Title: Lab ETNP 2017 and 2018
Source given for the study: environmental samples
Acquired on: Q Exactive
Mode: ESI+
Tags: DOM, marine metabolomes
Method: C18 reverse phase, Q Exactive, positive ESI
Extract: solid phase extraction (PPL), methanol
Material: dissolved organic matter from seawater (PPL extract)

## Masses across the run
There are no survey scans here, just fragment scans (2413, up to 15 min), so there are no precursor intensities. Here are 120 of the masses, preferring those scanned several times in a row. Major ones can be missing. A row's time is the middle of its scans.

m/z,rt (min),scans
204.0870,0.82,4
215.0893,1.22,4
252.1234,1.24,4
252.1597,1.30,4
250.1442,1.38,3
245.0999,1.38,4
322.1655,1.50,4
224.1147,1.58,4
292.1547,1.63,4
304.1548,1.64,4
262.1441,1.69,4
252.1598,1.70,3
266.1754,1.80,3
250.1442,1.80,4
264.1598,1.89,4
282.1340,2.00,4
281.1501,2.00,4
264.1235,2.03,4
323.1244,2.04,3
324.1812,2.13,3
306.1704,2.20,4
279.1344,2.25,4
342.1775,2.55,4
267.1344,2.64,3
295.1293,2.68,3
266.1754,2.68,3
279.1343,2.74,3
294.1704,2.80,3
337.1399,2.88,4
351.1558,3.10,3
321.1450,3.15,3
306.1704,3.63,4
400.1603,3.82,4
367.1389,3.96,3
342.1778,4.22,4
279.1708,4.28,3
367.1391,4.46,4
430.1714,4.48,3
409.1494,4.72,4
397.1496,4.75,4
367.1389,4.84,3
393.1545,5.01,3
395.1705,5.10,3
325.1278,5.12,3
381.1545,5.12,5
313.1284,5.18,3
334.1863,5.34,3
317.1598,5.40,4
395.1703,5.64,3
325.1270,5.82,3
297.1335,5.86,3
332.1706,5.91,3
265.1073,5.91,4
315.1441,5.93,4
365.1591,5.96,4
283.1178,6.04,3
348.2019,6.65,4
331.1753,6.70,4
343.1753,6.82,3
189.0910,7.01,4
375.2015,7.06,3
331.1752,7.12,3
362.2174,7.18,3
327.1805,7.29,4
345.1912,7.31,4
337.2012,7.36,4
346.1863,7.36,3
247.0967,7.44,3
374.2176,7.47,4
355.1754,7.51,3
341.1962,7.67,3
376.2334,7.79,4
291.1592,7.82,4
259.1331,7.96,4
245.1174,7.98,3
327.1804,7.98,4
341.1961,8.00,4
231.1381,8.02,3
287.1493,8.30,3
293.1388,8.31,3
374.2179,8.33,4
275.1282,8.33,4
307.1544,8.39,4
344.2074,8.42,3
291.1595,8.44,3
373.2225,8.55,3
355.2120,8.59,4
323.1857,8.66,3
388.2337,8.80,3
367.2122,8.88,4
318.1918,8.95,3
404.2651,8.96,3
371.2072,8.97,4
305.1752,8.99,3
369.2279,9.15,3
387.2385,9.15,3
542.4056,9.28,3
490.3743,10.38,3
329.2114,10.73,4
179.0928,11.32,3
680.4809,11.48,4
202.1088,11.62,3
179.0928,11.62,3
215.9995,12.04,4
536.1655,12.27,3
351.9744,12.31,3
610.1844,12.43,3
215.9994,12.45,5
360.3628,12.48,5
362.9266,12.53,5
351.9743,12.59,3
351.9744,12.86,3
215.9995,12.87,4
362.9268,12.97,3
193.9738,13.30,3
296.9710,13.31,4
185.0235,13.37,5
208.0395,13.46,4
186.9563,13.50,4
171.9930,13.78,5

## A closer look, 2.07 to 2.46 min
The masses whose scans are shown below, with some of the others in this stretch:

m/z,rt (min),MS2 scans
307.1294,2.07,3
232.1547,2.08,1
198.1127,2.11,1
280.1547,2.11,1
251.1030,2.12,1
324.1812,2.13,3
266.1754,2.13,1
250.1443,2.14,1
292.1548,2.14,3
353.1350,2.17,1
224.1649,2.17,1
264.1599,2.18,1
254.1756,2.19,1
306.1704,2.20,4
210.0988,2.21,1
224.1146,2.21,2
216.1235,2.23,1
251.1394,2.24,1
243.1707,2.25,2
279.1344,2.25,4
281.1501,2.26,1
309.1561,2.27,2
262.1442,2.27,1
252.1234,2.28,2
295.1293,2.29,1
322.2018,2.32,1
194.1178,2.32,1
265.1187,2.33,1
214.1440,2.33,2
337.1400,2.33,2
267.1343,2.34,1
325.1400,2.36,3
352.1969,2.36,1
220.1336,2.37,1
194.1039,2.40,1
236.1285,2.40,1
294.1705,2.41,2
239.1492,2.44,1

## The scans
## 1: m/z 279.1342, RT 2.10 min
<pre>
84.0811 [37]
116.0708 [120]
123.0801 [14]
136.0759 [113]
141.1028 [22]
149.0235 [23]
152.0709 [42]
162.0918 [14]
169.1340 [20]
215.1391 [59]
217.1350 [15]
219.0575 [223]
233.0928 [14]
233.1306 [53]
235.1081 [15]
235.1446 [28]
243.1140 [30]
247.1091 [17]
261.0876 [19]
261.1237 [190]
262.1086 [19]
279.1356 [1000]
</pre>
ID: Ion formula C14H19N2O4+; adduct and structure open. A better scan would help confirm this. Confidence 0.93.
Peak assignments:
  279.1356: C14H19N2O4+ (precursor)
  262.1086: C14H16NO4+
  261.1237: C14H17N2O3+
  243.1140: C14H15N2O2+
  235.1446: C13H19N2O2+
  235.1081: C12H15N2O3+
  233.0928: C12H13N2O3+
  162.0918: C10H12NO+
  152.0709: C8H10NO2+
  149.0235: C8H5O3+
  141.1028: C7H13N2O+
  136.0759: C8H10NO+
  123.0801: C8H11O+
  116.0708: C5H10NO2+
  84.0811: C5H10N+

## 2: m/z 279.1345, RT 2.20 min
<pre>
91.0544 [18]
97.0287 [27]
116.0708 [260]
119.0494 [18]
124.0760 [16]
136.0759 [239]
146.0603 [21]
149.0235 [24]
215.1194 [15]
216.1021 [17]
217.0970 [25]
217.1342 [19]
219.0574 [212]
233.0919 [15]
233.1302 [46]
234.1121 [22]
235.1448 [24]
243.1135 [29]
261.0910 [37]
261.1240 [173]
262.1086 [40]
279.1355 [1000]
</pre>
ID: Tentatively tyrosyl-proline, NC(Cc1ccc(O)cc1)C(=O)N1CCCC1C(=O)O or a related isomer (C14H18N2O4, [M+H]+). Confidence 0.58.
Peak assignments:
  279.1355: C14H19N2O4+ (precursor)
  262.1086: C14H16NO4+
  261.1240: C14H17N2O3+
  243.1135: C14H15N2O2+
  235.1448: C13H19N2O2+
  234.1121: C13H16NO3+
  233.0919: C12H13N2O3+
  217.1342: C13H17N2O+
  217.0970: C12H13N2O2+
  216.1021: C13H14NO2+
  149.0235: C8H5O3+
  146.0603: C9H8NO+
  136.0759: C8H10NO+
  124.0760: C7H10NO+
  119.0494: C8H7O+
  116.0708: C5H10NO2+
  97.0287: C5H5O2+
  91.0544: C7H7+
Possible structures for C14H18N2O4 [M+H]+ (probability):
  31% tyrosyl-proline, NC(Cc1ccc(O)cc1)C(=O)N1CCCC1C(=O)O
  69% not listed

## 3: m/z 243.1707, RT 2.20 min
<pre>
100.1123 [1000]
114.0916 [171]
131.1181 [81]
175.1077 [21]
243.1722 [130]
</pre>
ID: Ion C12H23N2O3+, likely [M+H]+ of C12H22N2O3; structure open. Confidence 0.97. Class: Carboxylic acids and derivatives.
Peak assignments:
  243.1722: C12H23N2O3+ (precursor)
  131.1181: C6H15N2O+
  114.0916: C6H12NO+
  100.1123: C6H14N+

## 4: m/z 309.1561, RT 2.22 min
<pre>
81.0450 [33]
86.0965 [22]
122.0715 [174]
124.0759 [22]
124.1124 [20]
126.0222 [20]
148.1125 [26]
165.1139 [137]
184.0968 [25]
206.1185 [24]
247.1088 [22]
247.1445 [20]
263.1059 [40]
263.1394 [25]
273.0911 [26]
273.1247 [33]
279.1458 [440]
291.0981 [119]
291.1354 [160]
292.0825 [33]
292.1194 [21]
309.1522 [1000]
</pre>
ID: Losses from the precursor: CH2O to 279.1458. Small ions: 165.1139 C8H13N4+, 148.1125 C10H14N+, 122.0715 C6H8N3+, 86.0965 C5H12N+, 81.0450 C4H5N2+. Formula: undetermined. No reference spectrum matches.

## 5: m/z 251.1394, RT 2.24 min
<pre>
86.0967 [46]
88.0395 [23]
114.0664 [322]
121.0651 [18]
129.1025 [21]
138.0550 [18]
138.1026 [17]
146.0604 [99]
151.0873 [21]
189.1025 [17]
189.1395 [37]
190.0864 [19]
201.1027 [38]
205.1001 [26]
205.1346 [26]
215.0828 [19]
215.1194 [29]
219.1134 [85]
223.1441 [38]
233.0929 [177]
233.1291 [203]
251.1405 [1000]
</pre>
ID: Ion formula C13H19N2O3+; adduct and structure open. Confidence 0.95.
Peak assignments:
  251.1405: C13H19N2O3+ (precursor)
  233.1291: C13H17N2O2+
  223.1441: C12H19N2O2+
  219.1134: C12H15N2O2+
  205.1346: C12H17N2O+
  201.1027: C12H13N2O+
  190.0864: C11H12NO2+
  189.1395: C12H17N2+
  189.1025: C11H13N2O+
  151.0873: C8H11N2O+
  146.0604: C9H8NO+
  138.0550: C7H8NO2+
  129.1025: C6H13N2O+
  121.0651: C8H9O+
  88.0395: C3H6NO2+
  86.0967: C5H12N+

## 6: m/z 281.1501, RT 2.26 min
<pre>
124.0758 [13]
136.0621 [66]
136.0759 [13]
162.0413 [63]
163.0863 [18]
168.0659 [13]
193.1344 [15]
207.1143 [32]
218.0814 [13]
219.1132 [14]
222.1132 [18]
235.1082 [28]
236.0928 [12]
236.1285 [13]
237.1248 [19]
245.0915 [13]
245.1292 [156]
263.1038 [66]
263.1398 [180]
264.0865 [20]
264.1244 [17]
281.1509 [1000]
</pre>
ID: Best ion formula, uncertain: C14H21N2O4+. Confidence 0.57.
Peak assignments:
  281.1509: C14H21N2O4+ (precursor)
  263.1398: C14H19N2O3+
  245.1292: C14H17N2O2+
  236.1285: C13H18NO3+
  236.0928: C12H14NO4+
  235.1082: C12H15N2O3+
  222.1132: C12H16NO3+
  219.1132: C12H15N2O2+
  218.0814: C12H12NO3+
  193.1344: C11H17N2O+
  168.0659: C8H10NO3+
  163.0863: C9H11N2O+
  136.0759: C8H10NO+
  124.0758: C7H10NO+

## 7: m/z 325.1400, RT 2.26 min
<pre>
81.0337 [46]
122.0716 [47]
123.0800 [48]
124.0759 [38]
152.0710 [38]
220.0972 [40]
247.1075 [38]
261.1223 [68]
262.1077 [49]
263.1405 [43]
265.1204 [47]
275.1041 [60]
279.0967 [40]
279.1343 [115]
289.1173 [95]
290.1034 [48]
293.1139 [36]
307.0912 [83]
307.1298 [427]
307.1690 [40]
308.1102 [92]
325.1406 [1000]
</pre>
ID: Ion C15H21N2O6+, likely [M+H]+ of C15H20N2O6; structure open. Confidence 0.75.
Peak assignments:
  325.1406: C15H21N2O6+ (precursor)
  307.1298: C15H19N2O5+
  293.1139: C14H17N2O5+
  290.1034: C15H16NO5+
  279.1343: C14H19N2O4+
  262.1077: C14H16NO4+
  247.1075: C13H15N2O3+
  220.0972: C12H14NO3+
  152.0710: C8H10NO2+
  124.0759: C7H10NO+
  123.0800: C8H11O+
  81.0337: C5H5O+

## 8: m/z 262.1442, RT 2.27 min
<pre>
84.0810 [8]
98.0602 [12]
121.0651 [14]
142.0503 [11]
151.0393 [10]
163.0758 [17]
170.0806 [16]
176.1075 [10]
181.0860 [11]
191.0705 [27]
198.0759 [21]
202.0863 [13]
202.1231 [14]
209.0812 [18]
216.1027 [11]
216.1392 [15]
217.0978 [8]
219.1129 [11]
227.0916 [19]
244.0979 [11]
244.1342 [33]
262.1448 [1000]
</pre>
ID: Ion formula C15H20NO3+; adduct and structure open. Confidence 0.97.
Peak assignments:
  262.1448: C15H20NO3+ (precursor)
  244.1342: C15H18NO2+
  216.1392: C14H18NO+
  216.1027: C13H14NO2+
  202.1231: C13H16NO+
  202.0863: C12H12NO2+
  191.0705: C11H11O3+
  181.0860: C10H13O3+
  176.1075: C11H14NO+
  170.0806: C8H12NO3+
  163.0758: C10H11O2+
  151.0393: C8H7O3+
  142.0503: C6H8NO3+
  121.0651: C8H9O+
  98.0602: C5H8NO+
  84.0810: C5H10N+

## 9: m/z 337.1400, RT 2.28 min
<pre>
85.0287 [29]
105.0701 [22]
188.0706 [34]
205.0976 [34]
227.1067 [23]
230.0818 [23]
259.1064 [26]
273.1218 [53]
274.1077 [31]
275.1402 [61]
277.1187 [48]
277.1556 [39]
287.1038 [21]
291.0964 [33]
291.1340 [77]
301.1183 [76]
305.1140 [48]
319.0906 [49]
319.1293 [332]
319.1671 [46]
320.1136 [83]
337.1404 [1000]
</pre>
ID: Ion C16H21N2O6+, likely [M+H]+ of C16H20N2O6; structure open. Confidence 0.75.
Peak assignments:
  337.1404: C16H21N2O6+ (precursor)
  320.1136: C16H18NO6+
  319.1293: C16H19N2O5+
  305.1140: C15H17N2O5+
  301.1183: C16H17N2O4+
  291.1340: C15H19N2O4+
  287.1038: C15H15N2O4+
  277.1187: C14H17N2O4+
  275.1402: C15H19N2O3+
  274.1077: C15H16NO4+
  273.1218: C12H19NO6+•
  230.0818: C13H12NO3+
  227.1067: C15H15O2+
  205.0976: C11H13N2O2+
  188.0706: C11H10NO2+
  105.0701: C8H9+
  85.0287: C4H5O2+

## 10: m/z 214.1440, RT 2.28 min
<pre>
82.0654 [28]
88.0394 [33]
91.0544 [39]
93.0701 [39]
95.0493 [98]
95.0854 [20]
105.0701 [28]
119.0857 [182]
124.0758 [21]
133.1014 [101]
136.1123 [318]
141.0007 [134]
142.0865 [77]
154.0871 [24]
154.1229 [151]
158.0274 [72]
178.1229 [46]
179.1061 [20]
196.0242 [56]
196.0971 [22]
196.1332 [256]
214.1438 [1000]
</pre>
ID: Ion formula C11H20NO3+; adduct and structure open. Confidence 1.00.
Peak assignments:
  214.1438: C11H20NO3+ (precursor)
  196.1332: C11H18NO2+
  179.1061: C11H15O2+
  178.1229: C11H16NO+
  154.1229: C9H16NO+
  154.0871: C8H12NO2+
  142.0865: C7H12NO2+
  136.1123: C9H14N+
  133.1014: C10H13+
  124.0758: C7H10NO+
  119.0857: C9H11+
  105.0701: C8H9+
  95.0854: C7H11+
  95.0493: C6H7O+
  93.0701: C7H9+
  91.0544: C7H7+
  88.0394: C3H6NO2+
  82.0654: C5H8N+

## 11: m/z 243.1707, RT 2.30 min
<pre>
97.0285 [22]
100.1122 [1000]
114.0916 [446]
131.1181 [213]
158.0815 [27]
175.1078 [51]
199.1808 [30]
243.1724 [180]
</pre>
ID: Ion formula C12H23N2O3+; adduct and structure open. Confidence 0.95. Class: Carboxylic acids and derivatives.
Peak assignments:
  243.1724: C12H23N2O3+ (precursor)
  175.1078: C7H15N2O3+
  131.1181: C6H15N2O+
  114.0916: C6H12NO+
  100.1122: C6H14N+

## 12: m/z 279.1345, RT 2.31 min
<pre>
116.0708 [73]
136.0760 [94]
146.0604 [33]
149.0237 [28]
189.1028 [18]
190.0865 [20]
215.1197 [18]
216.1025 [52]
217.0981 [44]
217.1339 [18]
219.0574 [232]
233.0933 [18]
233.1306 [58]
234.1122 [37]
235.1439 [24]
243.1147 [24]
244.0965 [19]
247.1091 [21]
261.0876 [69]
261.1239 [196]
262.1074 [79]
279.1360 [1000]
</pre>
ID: Losses from the precursor: NH3 to 262.1074, H2O to 261.1239, CO2 to 235.1439, CH3NO to 234.1122. Small ions: 136.0760 C8H10NO+, 116.0708 C5H10NO2+. Formula: undetermined. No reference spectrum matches.

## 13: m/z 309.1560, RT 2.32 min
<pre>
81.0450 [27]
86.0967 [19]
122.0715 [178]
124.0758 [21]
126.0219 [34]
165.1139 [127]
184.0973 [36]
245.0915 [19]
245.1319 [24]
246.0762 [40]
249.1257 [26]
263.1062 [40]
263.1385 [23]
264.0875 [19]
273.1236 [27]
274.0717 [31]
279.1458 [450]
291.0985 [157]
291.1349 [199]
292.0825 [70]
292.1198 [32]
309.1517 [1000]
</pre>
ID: Losses from the precursor: CH2O to 279.1458. Small ions: 165.1139 C8H13N4+, 122.0715 C6H8N3+, 81.0450 C4H5N2+. Formula: undetermined. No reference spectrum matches.

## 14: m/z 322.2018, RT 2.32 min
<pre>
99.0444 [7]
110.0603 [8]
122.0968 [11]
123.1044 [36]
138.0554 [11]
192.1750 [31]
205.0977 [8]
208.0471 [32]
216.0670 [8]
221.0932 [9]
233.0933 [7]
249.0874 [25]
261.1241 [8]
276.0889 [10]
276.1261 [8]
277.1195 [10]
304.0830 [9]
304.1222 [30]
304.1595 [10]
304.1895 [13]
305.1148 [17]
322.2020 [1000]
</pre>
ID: Ion formula C18H28NO4+; adduct and structure open.

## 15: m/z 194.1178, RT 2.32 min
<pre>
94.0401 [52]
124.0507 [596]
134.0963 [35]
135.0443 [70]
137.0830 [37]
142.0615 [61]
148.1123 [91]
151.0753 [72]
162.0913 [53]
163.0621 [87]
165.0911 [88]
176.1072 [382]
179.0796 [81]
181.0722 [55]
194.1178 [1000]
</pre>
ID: Ion C11H16NO2+, likely [M+H]+ of C11H15NO2; structure open.

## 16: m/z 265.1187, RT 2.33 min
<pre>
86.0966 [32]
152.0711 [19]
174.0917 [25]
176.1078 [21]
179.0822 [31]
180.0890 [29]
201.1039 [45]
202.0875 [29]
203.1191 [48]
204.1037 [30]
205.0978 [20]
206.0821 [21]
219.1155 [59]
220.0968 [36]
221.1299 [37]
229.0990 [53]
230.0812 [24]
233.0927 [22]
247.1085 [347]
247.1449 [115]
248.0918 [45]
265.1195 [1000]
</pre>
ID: Best ion formula, uncertain: C13H17N2O4+. Confidence 0.75.
Peak assignments:
  265.1195: C13H17N2O4+ (precursor)
  248.0918: C13H14NO4+
  247.1085: C13H15N2O3+
  233.0927: C12H13N2O3+
  230.0812: C13H12NO3+
  220.0968: C12H14NO3+
  206.0821: C11H12NO3+
  205.0978: C11H13N2O2+
  203.1191: C12H15N2O+
  179.0822: C9H11N2O2+
  176.1078: C11H14NO+
  174.0917: C11H12NO+
  152.0711: C8H10NO2+
  86.0966: C5H12N+

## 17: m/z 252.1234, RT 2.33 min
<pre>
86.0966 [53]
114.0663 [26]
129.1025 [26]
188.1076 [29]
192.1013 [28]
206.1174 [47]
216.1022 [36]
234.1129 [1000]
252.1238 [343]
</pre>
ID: Ion C13H18NO4+, likely [M+H]+ of C13H17NO4; structure open. Confidence 0.95.
Peak assignments:
  252.1238: C13H18NO4+ (precursor)
  234.1129: C13H16NO3+
  206.1174: C12H16NO2+
  86.0966: C5H12N+

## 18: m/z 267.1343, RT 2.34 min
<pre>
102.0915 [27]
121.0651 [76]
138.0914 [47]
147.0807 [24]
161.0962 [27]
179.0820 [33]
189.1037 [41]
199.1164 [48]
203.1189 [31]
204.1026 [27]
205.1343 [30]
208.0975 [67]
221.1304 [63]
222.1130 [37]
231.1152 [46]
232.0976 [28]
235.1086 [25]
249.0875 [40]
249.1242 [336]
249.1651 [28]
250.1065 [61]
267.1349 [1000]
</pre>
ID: Ion formula C13H19N2O4+; adduct and structure open. Confidence 0.95.
Peak assignments:
  267.1349: C13H19N2O4+ (precursor)
  249.1242: C13H17N2O3+
  235.1086: C12H15N2O3+
  232.0976: C13H14NO3+
  222.1130: C12H16NO3+
  208.0975: C11H14NO3+
  205.1343: C12H17N2O+
  204.1026: C12H14NO2+
  203.1189: C12H15N2O+
  179.0820: C9H11N2O2+
  161.0962: C11H13O+
  147.0807: C10H11O+
  138.0914: C8H12NO+
  121.0651: C8H9O+
  102.0915: C5H12NO+

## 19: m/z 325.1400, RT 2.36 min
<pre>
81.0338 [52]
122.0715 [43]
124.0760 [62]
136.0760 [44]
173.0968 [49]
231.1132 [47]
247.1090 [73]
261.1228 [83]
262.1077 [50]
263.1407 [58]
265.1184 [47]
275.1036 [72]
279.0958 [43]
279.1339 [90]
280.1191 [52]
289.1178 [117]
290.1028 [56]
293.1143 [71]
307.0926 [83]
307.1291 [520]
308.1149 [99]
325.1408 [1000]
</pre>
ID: Ion C15H21N2O6+, likely [M+H]+ of C15H20N2O6; structure open. Confidence 0.75.
Peak assignments:
  325.1408: C15H21N2O6+ (precursor)
  307.1291: C15H19N2O5+
  293.1143: C14H17N2O5+
  290.1028: C15H16NO5+
  289.1178: C15H17N2O4+
  280.1191: C14H18NO5+
  279.1339: C14H19N2O4+
  275.1036: C14H15N2O4+
  265.1184: C13H17N2O4+
  262.1077: C14H16NO4+
  261.1228: C14H17N2O3+
  247.1090: C13H15N2O3+
  231.1132: C13H15N2O2+
  173.0968: C12H13O+
  136.0760: C8H10NO+
  124.0760: C7H10NO+
  81.0338: C5H5O+

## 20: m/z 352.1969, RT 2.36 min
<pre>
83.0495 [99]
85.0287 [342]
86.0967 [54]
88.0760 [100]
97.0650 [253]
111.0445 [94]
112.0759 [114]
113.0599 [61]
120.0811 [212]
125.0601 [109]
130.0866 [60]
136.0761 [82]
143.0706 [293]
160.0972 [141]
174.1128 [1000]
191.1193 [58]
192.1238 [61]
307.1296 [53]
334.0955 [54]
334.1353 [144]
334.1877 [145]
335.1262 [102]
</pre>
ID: Best ion formula, uncertain: C15H30NO8+. Confidence 0.90.
Peak assignments:
  334.1877: C15H28NO7+
  192.1238: C8H18NO4+
  174.1128: C8H16NO3+
  160.0972: C7H14NO3+
  143.0706: C7H11O3+
  136.0761: C8H10NO+
  130.0866: C6H12NO2+
  125.0601: C7H9O2+
  120.0811: C8H10N+
  113.0599: C6H9O2+
  112.0759: C6H10NO+
  111.0445: C6H7O2+
  97.0650: C6H9O+
  88.0760: C4H10NO+
  86.0967: C5H12N+
  85.0287: C4H5O2+
  83.0495: C5H7O+

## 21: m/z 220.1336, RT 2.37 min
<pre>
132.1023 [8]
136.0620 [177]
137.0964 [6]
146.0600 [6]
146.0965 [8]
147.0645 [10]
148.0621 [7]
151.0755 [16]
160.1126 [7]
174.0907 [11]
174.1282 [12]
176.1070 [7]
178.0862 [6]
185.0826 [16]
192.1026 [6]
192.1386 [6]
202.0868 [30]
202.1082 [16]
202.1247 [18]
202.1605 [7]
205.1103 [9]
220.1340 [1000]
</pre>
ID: Best ion formula, uncertain: C13H18NO2+.

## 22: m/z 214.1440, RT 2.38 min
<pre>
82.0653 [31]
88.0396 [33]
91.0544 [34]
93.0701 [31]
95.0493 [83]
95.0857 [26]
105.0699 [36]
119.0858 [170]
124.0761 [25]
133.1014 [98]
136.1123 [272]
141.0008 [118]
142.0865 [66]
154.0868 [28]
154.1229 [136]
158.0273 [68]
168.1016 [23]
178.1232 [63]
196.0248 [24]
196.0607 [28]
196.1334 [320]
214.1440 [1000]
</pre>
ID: Ion formula C11H20NO3+; adduct and structure open. Confidence 1.00.
Peak assignments:
  214.1440: C11H20NO3+ (precursor)
  196.1334: C11H18NO2+
  178.1232: C11H16NO+
  168.1016: C9H14NO2+
  154.1229: C9H16NO+
  154.0868: C8H12NO2+
  142.0865: C7H12NO2+
  136.1123: C9H14N+
  133.1014: C10H13+
  124.0761: C7H10NO+
  119.0858: C9H11+
  105.0699: C8H9+
  95.0857: C7H11+
  95.0493: C6H7O+
  93.0701: C7H9+
  91.0544: C7H7+
  88.0396: C3H6NO2+
  82.0653: C5H8N+

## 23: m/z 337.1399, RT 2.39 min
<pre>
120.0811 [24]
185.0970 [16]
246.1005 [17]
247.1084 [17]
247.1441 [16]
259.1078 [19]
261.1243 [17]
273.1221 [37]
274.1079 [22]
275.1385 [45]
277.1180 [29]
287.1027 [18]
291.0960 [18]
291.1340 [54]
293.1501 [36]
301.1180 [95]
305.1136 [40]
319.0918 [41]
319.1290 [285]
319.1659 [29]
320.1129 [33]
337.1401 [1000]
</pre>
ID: Ion C16H21N2O6+, likely [M+H]+ of C16H20N2O6; structure open. Confidence 0.77.
Peak assignments:
  337.1401: C16H21N2O6+ (precursor)
  320.1129: C16H18NO6+
  319.1290: C16H19N2O5+
  305.1136: C15H17N2O5+
  301.1180: C16H17N2O4+
  293.1501: C15H21N2O4+
  291.1340: C15H19N2O4+
  287.1027: C15H15N2O4+
  277.1180: C14H17N2O4+
  275.1385: C15H19N2O3+
  274.1079: C15H16NO4+
  261.1243: C14H17N2O3+
  259.1078: C14H15N2O3+
  247.1441: C14H19N2O2+
  247.1084: C13H15N2O3+
  185.0970: C13H13O+
  120.0811: C8H10N+

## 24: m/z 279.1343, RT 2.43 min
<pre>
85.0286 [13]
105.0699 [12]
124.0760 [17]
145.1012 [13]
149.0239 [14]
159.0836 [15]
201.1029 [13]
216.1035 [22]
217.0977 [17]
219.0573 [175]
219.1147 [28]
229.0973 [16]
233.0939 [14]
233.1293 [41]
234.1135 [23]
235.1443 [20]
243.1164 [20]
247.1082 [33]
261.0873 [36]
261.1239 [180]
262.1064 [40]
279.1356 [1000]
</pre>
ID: Ion formula C14H19N2O4+; adduct and structure open. A better scan would help confirm this.

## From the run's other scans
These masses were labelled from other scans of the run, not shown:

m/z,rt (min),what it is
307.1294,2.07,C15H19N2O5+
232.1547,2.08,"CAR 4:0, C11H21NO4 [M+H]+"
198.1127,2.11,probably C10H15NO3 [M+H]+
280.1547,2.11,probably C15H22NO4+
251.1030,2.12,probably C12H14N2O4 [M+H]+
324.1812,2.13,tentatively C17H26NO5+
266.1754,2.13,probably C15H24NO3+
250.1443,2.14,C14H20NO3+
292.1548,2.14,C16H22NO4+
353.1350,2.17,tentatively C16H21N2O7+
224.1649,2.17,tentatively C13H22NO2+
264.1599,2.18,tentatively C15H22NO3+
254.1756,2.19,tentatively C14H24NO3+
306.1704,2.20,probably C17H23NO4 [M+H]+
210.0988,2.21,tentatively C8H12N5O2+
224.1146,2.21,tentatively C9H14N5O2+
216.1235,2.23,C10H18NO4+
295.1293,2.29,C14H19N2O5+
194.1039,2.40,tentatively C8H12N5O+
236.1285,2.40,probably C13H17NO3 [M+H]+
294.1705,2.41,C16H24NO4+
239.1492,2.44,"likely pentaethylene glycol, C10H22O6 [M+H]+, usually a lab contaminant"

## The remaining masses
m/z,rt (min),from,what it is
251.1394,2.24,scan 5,C13H19N2O3+
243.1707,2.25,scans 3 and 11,probably C12H22N2O3 [M+H]+
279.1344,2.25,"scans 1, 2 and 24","tentatively tyrosyl-proline or an isomer, C14H18N2O4 [M+H]+"
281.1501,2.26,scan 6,tentatively C14H21N2O4+
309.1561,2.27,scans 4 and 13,unknown
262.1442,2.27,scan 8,C15H20NO3+
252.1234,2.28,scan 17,probably C13H17NO4 [M+H]+
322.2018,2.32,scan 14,probably C18H28NO4+
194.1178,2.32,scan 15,probably C11H15NO2 [M+H]+
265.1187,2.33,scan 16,tentatively C13H17N2O4+
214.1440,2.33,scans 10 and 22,C11H20NO3+
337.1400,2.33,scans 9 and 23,probably C16H20N2O6 [M+H]+
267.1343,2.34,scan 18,C13H19N2O4+
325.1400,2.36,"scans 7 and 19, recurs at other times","probably C15H20N2O6 [M+H]+ (perhaps background, or a peak's tail)"
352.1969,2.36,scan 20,tentatively C15H30NO8+
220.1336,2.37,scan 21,tentatively C13H18NO2+